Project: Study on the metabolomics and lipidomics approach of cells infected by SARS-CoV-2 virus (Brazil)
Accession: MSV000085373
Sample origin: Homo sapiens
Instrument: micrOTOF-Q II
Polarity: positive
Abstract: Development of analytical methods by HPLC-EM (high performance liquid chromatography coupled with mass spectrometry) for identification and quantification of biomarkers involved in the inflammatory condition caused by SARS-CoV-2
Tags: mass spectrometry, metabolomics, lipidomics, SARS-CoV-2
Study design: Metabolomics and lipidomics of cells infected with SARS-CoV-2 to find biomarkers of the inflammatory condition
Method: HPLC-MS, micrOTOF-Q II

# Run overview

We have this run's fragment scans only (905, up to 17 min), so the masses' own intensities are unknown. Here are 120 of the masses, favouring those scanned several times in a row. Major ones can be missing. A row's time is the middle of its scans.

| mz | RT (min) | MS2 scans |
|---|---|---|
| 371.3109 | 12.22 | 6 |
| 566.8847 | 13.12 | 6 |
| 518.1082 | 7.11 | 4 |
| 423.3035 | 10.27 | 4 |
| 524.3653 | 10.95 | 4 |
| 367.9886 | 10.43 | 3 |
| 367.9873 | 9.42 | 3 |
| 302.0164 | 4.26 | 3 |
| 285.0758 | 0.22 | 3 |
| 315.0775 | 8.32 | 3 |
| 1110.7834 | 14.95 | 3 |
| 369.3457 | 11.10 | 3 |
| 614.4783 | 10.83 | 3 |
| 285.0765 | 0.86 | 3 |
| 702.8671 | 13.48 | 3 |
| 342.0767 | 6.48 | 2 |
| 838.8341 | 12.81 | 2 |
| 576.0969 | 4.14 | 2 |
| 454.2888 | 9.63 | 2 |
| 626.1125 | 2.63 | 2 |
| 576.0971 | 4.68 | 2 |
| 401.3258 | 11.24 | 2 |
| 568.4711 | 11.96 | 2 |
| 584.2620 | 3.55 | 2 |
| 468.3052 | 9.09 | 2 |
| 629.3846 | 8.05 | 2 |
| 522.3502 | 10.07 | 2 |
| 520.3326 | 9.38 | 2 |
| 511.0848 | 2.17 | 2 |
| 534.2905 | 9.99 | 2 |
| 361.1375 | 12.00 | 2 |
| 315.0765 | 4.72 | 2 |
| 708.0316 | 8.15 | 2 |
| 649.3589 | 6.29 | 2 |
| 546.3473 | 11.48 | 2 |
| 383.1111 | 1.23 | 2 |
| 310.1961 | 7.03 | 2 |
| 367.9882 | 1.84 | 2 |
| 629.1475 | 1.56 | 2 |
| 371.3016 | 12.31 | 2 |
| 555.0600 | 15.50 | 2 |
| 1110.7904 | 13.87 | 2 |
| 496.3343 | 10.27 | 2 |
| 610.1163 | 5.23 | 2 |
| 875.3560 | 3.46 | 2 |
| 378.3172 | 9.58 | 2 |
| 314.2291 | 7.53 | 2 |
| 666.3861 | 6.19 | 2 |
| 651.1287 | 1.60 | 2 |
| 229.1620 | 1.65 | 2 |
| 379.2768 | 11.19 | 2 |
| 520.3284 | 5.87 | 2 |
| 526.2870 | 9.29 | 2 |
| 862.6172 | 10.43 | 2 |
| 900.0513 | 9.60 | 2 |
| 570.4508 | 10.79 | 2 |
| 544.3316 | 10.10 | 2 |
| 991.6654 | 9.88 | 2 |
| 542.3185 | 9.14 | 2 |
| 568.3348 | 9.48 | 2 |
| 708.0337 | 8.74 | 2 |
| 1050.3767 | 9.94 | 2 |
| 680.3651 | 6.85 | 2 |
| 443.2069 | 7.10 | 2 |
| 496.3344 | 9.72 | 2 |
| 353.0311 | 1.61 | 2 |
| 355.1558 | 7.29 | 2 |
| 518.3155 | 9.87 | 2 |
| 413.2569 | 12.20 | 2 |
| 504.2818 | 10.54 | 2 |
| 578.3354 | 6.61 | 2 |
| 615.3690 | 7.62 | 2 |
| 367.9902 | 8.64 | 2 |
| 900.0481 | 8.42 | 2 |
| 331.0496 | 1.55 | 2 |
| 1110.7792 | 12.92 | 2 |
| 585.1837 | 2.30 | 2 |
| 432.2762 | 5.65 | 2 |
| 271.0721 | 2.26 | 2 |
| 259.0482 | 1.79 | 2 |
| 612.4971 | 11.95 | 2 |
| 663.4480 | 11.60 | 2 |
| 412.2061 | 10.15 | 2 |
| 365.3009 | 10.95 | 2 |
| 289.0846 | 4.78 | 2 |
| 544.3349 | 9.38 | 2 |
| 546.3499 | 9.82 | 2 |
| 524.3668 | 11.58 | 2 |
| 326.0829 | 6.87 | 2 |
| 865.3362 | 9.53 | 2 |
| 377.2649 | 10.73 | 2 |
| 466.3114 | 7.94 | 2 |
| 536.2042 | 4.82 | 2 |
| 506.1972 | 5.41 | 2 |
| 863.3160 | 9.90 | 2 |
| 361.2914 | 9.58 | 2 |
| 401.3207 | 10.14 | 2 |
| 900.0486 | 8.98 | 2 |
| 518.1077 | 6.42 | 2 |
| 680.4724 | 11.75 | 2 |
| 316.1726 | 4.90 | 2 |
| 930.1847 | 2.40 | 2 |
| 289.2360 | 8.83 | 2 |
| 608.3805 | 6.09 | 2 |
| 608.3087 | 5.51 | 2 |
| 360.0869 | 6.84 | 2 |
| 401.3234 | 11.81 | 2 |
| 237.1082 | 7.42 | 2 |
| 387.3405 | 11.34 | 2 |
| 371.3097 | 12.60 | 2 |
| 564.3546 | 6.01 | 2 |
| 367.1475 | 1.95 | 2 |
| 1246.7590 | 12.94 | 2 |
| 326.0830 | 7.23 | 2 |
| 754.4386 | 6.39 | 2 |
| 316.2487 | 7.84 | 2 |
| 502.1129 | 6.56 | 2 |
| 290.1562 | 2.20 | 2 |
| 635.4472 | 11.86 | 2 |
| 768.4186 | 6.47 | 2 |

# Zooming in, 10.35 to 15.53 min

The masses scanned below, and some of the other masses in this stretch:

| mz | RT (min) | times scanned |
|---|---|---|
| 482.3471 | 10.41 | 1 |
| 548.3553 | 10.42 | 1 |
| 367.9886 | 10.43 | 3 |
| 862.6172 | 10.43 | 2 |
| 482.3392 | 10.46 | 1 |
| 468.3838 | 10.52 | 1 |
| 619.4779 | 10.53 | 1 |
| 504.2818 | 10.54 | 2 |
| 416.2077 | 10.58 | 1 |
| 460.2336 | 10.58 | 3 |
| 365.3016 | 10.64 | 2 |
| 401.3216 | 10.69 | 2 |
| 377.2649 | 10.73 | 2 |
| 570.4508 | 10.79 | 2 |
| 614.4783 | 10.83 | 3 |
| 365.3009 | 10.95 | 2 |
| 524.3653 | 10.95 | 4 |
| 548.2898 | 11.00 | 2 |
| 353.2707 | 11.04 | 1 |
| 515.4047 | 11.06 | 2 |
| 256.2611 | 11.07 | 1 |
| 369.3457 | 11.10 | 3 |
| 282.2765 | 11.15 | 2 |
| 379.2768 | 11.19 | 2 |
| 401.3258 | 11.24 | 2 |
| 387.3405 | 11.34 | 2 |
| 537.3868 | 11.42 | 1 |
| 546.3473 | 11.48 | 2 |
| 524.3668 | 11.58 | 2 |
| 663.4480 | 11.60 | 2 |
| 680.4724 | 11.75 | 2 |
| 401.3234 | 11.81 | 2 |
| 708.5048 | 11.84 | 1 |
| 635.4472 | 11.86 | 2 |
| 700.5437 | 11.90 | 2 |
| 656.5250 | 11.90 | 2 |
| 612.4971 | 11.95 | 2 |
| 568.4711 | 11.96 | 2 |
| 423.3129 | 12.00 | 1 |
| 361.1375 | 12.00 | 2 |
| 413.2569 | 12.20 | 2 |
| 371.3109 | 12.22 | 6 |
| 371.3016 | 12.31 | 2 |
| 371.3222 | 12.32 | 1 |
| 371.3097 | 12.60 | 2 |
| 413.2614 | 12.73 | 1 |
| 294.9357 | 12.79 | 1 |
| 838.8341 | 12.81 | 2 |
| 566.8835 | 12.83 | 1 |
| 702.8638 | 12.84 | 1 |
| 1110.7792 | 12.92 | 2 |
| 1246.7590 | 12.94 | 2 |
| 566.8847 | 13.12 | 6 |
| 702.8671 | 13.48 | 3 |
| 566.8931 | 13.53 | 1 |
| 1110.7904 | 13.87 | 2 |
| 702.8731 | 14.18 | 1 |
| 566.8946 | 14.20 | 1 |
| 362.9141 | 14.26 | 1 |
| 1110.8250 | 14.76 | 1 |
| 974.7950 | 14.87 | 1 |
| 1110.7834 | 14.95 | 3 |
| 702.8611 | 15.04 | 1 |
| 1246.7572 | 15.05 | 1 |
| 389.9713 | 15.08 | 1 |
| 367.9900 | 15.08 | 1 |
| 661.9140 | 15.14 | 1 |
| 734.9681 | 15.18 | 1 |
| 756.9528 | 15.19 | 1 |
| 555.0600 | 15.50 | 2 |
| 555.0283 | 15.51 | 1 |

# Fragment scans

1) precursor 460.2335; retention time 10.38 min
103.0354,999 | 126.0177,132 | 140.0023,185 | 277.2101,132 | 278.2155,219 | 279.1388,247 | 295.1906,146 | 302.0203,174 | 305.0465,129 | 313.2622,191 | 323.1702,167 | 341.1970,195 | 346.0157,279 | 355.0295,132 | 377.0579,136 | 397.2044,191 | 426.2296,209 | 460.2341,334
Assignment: Fragments with one fitting formula: 126.0177 C5H4NO3+.

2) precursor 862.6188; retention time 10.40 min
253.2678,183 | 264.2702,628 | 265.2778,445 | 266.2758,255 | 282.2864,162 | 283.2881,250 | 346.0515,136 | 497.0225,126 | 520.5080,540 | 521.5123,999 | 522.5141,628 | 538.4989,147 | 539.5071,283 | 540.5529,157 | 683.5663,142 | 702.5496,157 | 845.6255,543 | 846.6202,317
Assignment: Probably Hex2Cer 34:1;O2, C46H87NO13, as [M+H]+.

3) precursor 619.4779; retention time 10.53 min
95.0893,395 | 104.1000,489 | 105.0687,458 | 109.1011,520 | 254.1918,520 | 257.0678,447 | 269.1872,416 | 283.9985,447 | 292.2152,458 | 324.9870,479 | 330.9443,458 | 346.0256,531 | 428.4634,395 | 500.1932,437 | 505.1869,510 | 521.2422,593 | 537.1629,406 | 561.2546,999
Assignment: Ion formula probably C33H68N2O6P+. This scan alone may not settle the call. Some main peaks are unassigned, so the spectrum may be mixed.

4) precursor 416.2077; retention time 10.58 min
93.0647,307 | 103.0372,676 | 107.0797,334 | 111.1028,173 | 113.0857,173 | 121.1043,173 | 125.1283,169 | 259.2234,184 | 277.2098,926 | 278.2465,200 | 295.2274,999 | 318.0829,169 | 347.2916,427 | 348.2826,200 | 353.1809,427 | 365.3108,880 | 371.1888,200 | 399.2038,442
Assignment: Precursor loses CH3NO to 371.1888. Fragments with one fitting formula: 103.0372 C4H7O3+.

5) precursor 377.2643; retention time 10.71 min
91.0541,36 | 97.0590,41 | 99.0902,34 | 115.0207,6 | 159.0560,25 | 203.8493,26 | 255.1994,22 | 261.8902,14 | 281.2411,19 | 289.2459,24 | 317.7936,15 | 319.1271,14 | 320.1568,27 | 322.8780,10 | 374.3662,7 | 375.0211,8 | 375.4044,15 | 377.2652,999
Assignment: Fragments with one fitting formula: 99.0902 C5H11N2+, 91.0541 C7H7+. Possible markers: 91.0541 (benzyl or tropylium).

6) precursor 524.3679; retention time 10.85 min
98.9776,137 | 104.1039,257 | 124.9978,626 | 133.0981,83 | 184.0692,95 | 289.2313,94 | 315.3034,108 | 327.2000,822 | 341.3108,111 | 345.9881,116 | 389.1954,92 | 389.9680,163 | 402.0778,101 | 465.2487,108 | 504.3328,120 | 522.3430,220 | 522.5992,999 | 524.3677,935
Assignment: Ion formula C26H55NO7P+; adduct and structure open. This scan alone may not settle the call. Some main peaks are unassigned, so the spectrum may be mixed.

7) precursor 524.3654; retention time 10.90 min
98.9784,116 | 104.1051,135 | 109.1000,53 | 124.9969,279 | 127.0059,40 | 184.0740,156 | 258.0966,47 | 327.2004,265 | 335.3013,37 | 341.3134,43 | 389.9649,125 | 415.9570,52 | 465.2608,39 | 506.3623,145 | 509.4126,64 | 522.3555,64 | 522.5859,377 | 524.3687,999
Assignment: lysophosphatidylcholine; LPC 18:0; C26H54NO7P; [M+H]+.
Fragment ions: 109.1000 = C8H13+; 524.3687 = precursor

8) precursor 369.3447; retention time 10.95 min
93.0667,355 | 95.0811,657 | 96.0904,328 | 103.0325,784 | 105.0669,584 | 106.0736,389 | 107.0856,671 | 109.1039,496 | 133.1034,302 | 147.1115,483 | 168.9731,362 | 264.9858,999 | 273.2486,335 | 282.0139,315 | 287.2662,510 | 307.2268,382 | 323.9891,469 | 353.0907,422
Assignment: Fragments with one fitting formula: 147.1115 C6H15N2O2+, 107.0856 C8H11+.

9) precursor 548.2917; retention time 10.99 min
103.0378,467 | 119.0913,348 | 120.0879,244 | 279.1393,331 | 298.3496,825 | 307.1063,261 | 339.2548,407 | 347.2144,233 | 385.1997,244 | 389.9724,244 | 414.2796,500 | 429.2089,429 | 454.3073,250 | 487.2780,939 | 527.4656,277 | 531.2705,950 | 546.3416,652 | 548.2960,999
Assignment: Fragments with one fitting formula: 103.0378 C4H7O3+.

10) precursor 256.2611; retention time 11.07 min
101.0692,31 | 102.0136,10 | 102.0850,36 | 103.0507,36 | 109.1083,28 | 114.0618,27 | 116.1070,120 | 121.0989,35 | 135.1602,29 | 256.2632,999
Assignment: Ion formula probably C16H34NO+.

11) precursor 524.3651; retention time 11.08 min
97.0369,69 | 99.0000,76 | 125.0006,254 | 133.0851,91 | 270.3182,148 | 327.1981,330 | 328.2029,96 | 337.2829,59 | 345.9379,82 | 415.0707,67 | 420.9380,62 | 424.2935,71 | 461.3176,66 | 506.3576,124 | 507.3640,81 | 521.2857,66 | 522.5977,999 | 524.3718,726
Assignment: Ion formula probably C26H55NO7P+.

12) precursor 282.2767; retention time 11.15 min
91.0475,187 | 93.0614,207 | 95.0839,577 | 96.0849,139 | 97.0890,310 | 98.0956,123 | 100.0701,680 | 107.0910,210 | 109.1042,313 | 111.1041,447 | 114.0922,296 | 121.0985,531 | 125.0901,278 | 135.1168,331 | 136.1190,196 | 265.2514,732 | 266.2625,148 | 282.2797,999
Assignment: Ion C18H36NO+, likely [M+H]+ of C18H35NO; structure open.

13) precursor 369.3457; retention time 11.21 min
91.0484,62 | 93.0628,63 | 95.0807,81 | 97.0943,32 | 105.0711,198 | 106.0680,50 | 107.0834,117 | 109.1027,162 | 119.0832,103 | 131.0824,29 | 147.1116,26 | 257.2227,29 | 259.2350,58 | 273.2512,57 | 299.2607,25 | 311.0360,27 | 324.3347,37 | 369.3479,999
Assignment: Fragments with one fitting formula: 147.1116 C6H15N2O2+.

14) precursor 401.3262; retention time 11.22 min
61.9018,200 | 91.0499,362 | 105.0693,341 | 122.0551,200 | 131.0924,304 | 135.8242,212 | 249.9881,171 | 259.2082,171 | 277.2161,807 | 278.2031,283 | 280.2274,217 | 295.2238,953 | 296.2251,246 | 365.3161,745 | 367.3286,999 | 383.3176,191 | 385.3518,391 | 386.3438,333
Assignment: Precursor loses H2O to 383.3176. Fragments with one fitting formula: 105.0693 C8H9+.

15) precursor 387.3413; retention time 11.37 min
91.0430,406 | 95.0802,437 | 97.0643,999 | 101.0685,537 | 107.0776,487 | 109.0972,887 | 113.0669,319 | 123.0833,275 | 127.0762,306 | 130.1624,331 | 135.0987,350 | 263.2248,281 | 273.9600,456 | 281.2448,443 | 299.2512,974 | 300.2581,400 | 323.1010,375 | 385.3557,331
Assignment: No annotation.

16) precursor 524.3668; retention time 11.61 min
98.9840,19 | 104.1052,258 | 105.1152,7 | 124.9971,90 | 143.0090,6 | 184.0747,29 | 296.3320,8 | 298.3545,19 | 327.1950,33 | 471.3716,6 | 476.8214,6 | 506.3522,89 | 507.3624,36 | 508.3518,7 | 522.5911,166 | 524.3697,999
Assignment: Ion formula C26H55NO7P+; adduct and structure open.

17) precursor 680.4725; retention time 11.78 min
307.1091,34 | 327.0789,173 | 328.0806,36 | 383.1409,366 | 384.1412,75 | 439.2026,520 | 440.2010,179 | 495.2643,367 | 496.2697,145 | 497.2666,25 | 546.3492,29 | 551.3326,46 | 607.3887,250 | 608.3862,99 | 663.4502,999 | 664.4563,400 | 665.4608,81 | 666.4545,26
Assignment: Likely Tris(2,4-di-tert-butylphenyl)phosphate, CC(C)(C)c1ccc(OP(=O)(Oc2ccc(C(C)(C)C)cc2C(C)(C)C)Oc2ccc(C(C)(C)C)cc2C(C)(C)C)c(C(C)(C)C)c1 (C42H63O4P, [M+NH4]+). Class: Organic phosphoric acids and derivatives.
Candidates for C42H63O4P [M+NH4]+, with the chance of each: Tris(2,4-di-tert-butylphenyl)phosphate, CC(C)(C)c1ccc(OP(=O)(Oc2ccc(C(C)(C)C)cc2C(C)(C)C)Oc2ccc(C(C)(C)C)cc2C(C)(C)C)c(C(C)(C)C)c1 83%; not listed 17%
Fragment ions: 383.1409 = C22H24O4P+; 439.2026 = C26H32O4P+; 495.2643 = C30H40O4P+ (loss of C12H27N); 607.3887 = C38H56O4P+ (loss of C4H11N); 608.3862 = C37H55NO4P+ (loss of C5H12); 663.4502 = C42H64O4P+ (loss of NH3)

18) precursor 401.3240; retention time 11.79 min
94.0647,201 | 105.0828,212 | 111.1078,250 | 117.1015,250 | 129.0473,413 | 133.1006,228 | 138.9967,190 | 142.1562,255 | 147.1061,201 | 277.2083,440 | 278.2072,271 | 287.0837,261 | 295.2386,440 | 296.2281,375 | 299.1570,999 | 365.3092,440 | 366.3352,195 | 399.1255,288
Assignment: Fragments with one fitting formula: 133.1006 C10H13+, 117.1015 C5H13N2O+, 94.0647 C6H8N+.

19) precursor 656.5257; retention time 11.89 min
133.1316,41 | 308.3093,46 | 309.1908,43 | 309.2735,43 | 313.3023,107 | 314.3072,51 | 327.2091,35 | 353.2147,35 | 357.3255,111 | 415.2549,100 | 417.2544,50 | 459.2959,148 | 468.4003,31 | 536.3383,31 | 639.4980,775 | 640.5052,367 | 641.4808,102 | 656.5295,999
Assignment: Precursor loses NH3 to 639.4980. Fragments with one fitting formula: 133.1316 C6H17N2O+.

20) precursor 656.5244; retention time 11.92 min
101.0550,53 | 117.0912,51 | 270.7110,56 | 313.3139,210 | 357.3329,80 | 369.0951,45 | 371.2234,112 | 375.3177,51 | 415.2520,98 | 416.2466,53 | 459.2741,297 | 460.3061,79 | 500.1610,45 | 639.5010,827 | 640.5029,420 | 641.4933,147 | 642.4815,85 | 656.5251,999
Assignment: Precursor loses NH3 to 639.5010. Fragments with one fitting formula: 117.0912 C6H13O2+.

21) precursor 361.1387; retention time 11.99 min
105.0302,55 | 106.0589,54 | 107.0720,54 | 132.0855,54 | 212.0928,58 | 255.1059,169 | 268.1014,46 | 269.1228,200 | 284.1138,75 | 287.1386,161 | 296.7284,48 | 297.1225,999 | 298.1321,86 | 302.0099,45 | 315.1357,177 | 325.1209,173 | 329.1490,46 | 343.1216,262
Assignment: Ion C18H21N2O6+, likely [M+H]+ of C18H20N2O6; structure open. This scan alone may not settle the call.
Fragment ions: 105.0302 = C2H5N2O3+; 287.1386 = C16H19N2O3+ (loss of C2H2O3); 297.1225 = C17H17N2O3+ (loss of CH2O2 + H2O)

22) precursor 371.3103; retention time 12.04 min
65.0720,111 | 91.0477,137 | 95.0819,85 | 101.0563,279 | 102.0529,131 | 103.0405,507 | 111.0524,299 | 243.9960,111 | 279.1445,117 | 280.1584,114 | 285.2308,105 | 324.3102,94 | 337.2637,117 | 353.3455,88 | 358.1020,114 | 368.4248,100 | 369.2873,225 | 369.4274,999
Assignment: Ion formula probably C22H43O4+. This scan alone may not settle the call. Some main peaks are unassigned, so the spectrum may be mixed.

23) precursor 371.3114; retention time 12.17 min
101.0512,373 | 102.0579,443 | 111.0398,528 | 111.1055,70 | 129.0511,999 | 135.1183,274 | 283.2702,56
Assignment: Ion formula probably C22H43O4+. This scan alone may not settle the call. Some main peaks are unassigned, so the spectrum may be mixed.

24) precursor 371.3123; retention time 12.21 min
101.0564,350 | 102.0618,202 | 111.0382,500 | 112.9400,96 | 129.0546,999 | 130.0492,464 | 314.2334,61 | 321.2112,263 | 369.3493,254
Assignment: Ion formula probably C22H43O4+. Some main peaks are unassigned, so the spectrum may be mixed.

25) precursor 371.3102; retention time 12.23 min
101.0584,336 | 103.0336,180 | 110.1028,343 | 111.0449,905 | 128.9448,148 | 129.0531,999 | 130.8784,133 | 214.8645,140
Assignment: Ion formula probably C22H43O4+. This scan alone may not settle the call.

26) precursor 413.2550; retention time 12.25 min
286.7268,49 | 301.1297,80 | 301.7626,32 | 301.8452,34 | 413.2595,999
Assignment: Ion formula probably C28H33N2O+.

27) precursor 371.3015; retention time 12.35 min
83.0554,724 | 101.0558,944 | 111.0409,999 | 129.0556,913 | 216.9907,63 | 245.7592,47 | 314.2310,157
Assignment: Ion formula probably C24H39N2O+. This spectrum alone may not be enough to confirm it. Some main peaks are unassigned, so the spectrum may be mixed.

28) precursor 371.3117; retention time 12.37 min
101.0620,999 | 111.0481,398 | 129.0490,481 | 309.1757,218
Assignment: Ion formula C22H43O4+; adduct and structure open. Some main peaks are unassigned, so the spectrum may be mixed.

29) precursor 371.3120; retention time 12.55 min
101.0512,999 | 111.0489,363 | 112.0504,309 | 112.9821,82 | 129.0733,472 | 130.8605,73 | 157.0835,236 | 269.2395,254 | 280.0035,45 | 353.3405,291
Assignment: Ion formula C22H43O4+; adduct and structure open. This scan alone may not settle the call. Some main peaks are unassigned, so the spectrum may be mixed.

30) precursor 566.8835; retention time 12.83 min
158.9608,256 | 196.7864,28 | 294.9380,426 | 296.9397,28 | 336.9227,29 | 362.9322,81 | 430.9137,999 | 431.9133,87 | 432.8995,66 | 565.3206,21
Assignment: Likely inorganic or metal-containing ion.

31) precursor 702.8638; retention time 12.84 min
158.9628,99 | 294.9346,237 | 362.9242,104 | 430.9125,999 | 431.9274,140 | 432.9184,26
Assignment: Likely salt cluster ion.

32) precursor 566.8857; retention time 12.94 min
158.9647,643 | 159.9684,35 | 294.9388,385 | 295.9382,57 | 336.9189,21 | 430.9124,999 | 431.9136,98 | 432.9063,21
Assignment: Likely salt cluster ion.

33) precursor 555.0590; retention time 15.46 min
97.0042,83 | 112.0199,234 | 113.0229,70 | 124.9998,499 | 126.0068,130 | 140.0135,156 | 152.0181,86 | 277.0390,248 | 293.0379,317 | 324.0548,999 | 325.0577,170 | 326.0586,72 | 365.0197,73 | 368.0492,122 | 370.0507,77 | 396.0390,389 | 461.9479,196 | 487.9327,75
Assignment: Ion formula probably C17H19N10O6S3+.

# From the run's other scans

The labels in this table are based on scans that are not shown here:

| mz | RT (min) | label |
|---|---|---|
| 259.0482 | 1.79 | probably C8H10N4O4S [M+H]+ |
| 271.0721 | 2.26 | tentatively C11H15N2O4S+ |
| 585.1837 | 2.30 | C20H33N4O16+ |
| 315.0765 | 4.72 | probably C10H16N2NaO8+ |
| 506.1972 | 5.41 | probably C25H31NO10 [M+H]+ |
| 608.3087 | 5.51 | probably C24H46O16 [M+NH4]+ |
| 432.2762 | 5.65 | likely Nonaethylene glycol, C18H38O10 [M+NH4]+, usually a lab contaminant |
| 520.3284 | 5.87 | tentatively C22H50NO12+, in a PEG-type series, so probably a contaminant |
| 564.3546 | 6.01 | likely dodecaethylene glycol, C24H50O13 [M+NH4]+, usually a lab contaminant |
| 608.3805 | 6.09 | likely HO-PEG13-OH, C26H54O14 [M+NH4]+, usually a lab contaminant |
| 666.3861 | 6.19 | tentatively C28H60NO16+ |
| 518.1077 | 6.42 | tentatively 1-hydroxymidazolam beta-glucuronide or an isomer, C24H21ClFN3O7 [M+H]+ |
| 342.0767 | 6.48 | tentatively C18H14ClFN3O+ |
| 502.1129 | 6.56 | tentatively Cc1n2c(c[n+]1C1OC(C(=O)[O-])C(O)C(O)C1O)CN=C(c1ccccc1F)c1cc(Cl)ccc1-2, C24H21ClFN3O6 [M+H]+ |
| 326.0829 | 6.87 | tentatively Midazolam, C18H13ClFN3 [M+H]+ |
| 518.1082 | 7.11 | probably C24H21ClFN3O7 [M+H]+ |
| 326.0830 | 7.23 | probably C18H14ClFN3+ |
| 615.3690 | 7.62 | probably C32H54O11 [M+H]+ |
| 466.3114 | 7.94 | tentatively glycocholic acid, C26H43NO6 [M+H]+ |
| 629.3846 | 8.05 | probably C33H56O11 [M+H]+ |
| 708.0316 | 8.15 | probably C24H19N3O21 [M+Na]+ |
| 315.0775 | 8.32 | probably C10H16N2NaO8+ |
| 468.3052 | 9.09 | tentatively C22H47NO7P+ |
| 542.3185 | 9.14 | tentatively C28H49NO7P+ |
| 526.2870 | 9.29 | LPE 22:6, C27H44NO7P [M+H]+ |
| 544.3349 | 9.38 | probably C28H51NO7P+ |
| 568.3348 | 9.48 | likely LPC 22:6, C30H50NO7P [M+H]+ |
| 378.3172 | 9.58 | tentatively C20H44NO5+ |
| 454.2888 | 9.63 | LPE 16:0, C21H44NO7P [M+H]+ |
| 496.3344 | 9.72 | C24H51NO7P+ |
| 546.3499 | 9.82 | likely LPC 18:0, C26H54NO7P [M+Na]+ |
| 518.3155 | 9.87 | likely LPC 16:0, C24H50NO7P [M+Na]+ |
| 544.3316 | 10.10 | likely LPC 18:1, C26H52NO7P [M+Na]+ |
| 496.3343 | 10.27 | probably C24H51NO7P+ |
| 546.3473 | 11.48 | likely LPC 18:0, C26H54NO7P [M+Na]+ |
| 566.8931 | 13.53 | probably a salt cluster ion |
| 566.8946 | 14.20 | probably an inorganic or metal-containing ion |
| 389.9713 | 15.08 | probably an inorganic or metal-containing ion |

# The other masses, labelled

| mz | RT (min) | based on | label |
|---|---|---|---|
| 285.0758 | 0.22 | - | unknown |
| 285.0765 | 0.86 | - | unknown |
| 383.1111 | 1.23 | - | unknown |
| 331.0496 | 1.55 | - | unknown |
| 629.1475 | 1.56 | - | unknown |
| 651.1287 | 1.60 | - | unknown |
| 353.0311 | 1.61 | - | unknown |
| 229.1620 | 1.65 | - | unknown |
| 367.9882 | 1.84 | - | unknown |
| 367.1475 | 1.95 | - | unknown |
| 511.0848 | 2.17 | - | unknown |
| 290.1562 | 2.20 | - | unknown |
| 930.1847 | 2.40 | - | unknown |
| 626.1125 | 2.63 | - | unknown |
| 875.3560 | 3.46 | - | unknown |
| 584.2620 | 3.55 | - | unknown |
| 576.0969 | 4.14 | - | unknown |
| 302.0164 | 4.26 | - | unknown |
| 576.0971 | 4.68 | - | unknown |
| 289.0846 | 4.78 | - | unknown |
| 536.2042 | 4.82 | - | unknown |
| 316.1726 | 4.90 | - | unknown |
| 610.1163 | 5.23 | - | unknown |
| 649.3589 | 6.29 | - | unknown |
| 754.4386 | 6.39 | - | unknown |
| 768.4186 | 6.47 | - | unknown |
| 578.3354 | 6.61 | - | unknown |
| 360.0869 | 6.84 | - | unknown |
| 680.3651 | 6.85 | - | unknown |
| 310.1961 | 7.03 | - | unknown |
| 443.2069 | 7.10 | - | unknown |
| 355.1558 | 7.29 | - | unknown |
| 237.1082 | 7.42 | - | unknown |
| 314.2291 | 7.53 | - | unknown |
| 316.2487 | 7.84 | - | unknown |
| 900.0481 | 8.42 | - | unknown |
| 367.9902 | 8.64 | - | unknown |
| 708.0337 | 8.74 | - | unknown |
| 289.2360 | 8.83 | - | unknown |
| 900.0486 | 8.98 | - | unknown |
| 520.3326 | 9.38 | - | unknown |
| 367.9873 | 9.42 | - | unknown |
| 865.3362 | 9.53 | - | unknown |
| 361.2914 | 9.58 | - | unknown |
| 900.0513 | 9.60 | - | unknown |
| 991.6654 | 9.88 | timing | probably [2M+H]+ of the molecule that gives 518.3155 (likely LPC 16:0) |
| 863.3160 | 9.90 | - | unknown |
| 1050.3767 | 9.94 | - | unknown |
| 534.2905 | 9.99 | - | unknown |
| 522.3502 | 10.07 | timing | probably [M+H]+ of the molecule that gives 544.3316 (likely LPC 18:1) |
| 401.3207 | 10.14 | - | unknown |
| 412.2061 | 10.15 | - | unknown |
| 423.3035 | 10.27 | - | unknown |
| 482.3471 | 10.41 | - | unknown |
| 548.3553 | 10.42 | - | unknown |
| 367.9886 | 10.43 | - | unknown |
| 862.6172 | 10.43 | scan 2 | likely Hex2Cer 34:1;O2, C46H87NO13 [M+H]+ |
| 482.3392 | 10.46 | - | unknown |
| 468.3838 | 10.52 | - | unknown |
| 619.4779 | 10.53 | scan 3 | tentatively C33H68N2O6P+ (the spectrum may be mixed) |
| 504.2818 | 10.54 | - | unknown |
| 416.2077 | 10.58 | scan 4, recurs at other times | unknown (perhaps background, or a peak's tail) |
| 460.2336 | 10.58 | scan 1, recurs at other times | unknown (perhaps background, or a peak's tail) |
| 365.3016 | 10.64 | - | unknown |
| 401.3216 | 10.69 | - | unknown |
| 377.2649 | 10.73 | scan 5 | unknown |
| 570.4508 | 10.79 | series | likely a PEG-type polymer or detergent, in a series with steps of C2H4O |
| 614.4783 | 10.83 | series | likely a PEG-type polymer or detergent, in a series with steps of C2H4O |
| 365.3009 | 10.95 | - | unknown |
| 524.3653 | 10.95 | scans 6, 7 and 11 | LPC 18:0, C26H54NO7P [M+H]+ |
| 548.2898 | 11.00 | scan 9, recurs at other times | unknown (perhaps background, or a peak's tail) |
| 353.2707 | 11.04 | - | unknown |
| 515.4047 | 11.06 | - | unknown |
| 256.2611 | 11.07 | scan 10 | tentatively C16H34NO+ |
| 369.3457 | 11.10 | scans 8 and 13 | unknown |
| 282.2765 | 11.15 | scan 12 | probably C18H35NO [M+H]+ |
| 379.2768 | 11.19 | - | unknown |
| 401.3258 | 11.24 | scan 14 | unknown |
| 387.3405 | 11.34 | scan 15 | unknown |
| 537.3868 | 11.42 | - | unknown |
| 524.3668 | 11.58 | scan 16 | probably C26H55NO7P+ |
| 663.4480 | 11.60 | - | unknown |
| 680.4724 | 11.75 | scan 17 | likely Tris(2,4-di-tert-butylphenyl)phosphate, C42H63O4P [M+NH4]+, usually a lab contaminant |
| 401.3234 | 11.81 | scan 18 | unknown |
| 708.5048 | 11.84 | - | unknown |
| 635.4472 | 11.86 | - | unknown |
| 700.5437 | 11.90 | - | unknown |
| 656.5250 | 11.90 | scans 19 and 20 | unknown |
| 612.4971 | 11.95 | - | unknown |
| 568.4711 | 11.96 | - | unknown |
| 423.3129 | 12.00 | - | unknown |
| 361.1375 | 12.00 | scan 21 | probably C18H20N2O6 [M+H]+ |
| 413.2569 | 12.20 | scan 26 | tentatively C28H33N2O+ |
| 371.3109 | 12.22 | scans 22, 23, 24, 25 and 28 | tentatively C22H43O4+ (the spectrum may be mixed) |
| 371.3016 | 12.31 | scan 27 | tentatively C24H39N2O+ (the spectrum may be mixed) |
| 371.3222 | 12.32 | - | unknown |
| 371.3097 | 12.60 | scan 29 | probably C22H43O4+ (the spectrum may be mixed) |
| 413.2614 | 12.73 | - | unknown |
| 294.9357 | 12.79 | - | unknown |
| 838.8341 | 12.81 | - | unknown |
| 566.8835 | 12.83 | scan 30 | probably an inorganic or metal-containing ion |
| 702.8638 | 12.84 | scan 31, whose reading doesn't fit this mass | unknown |
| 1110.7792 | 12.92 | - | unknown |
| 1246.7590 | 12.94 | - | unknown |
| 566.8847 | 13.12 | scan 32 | probably a salt cluster ion |
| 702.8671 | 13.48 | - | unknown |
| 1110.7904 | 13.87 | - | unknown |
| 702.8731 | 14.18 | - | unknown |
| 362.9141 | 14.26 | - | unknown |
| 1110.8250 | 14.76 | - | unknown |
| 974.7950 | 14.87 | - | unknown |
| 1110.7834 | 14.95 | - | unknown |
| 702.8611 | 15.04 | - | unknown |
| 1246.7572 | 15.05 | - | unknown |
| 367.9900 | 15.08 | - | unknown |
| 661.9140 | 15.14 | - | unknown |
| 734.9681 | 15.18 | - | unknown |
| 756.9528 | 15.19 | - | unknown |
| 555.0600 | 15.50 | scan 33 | tentatively C17H19N10O6S3+ |
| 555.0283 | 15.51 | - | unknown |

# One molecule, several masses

- At 9.87 min, 2 masses probably come from one molecule, likely LPC 16:0 (C24H50NO7P): 518.3155 [M+Na]+ and 991.6654 [2M+H]+.
- At 10.10 min, 2 masses probably come from one molecule, likely LPC 18:1 (C26H52NO7P): 544.3316 [M+Na]+ and 522.3502 [M+H]+.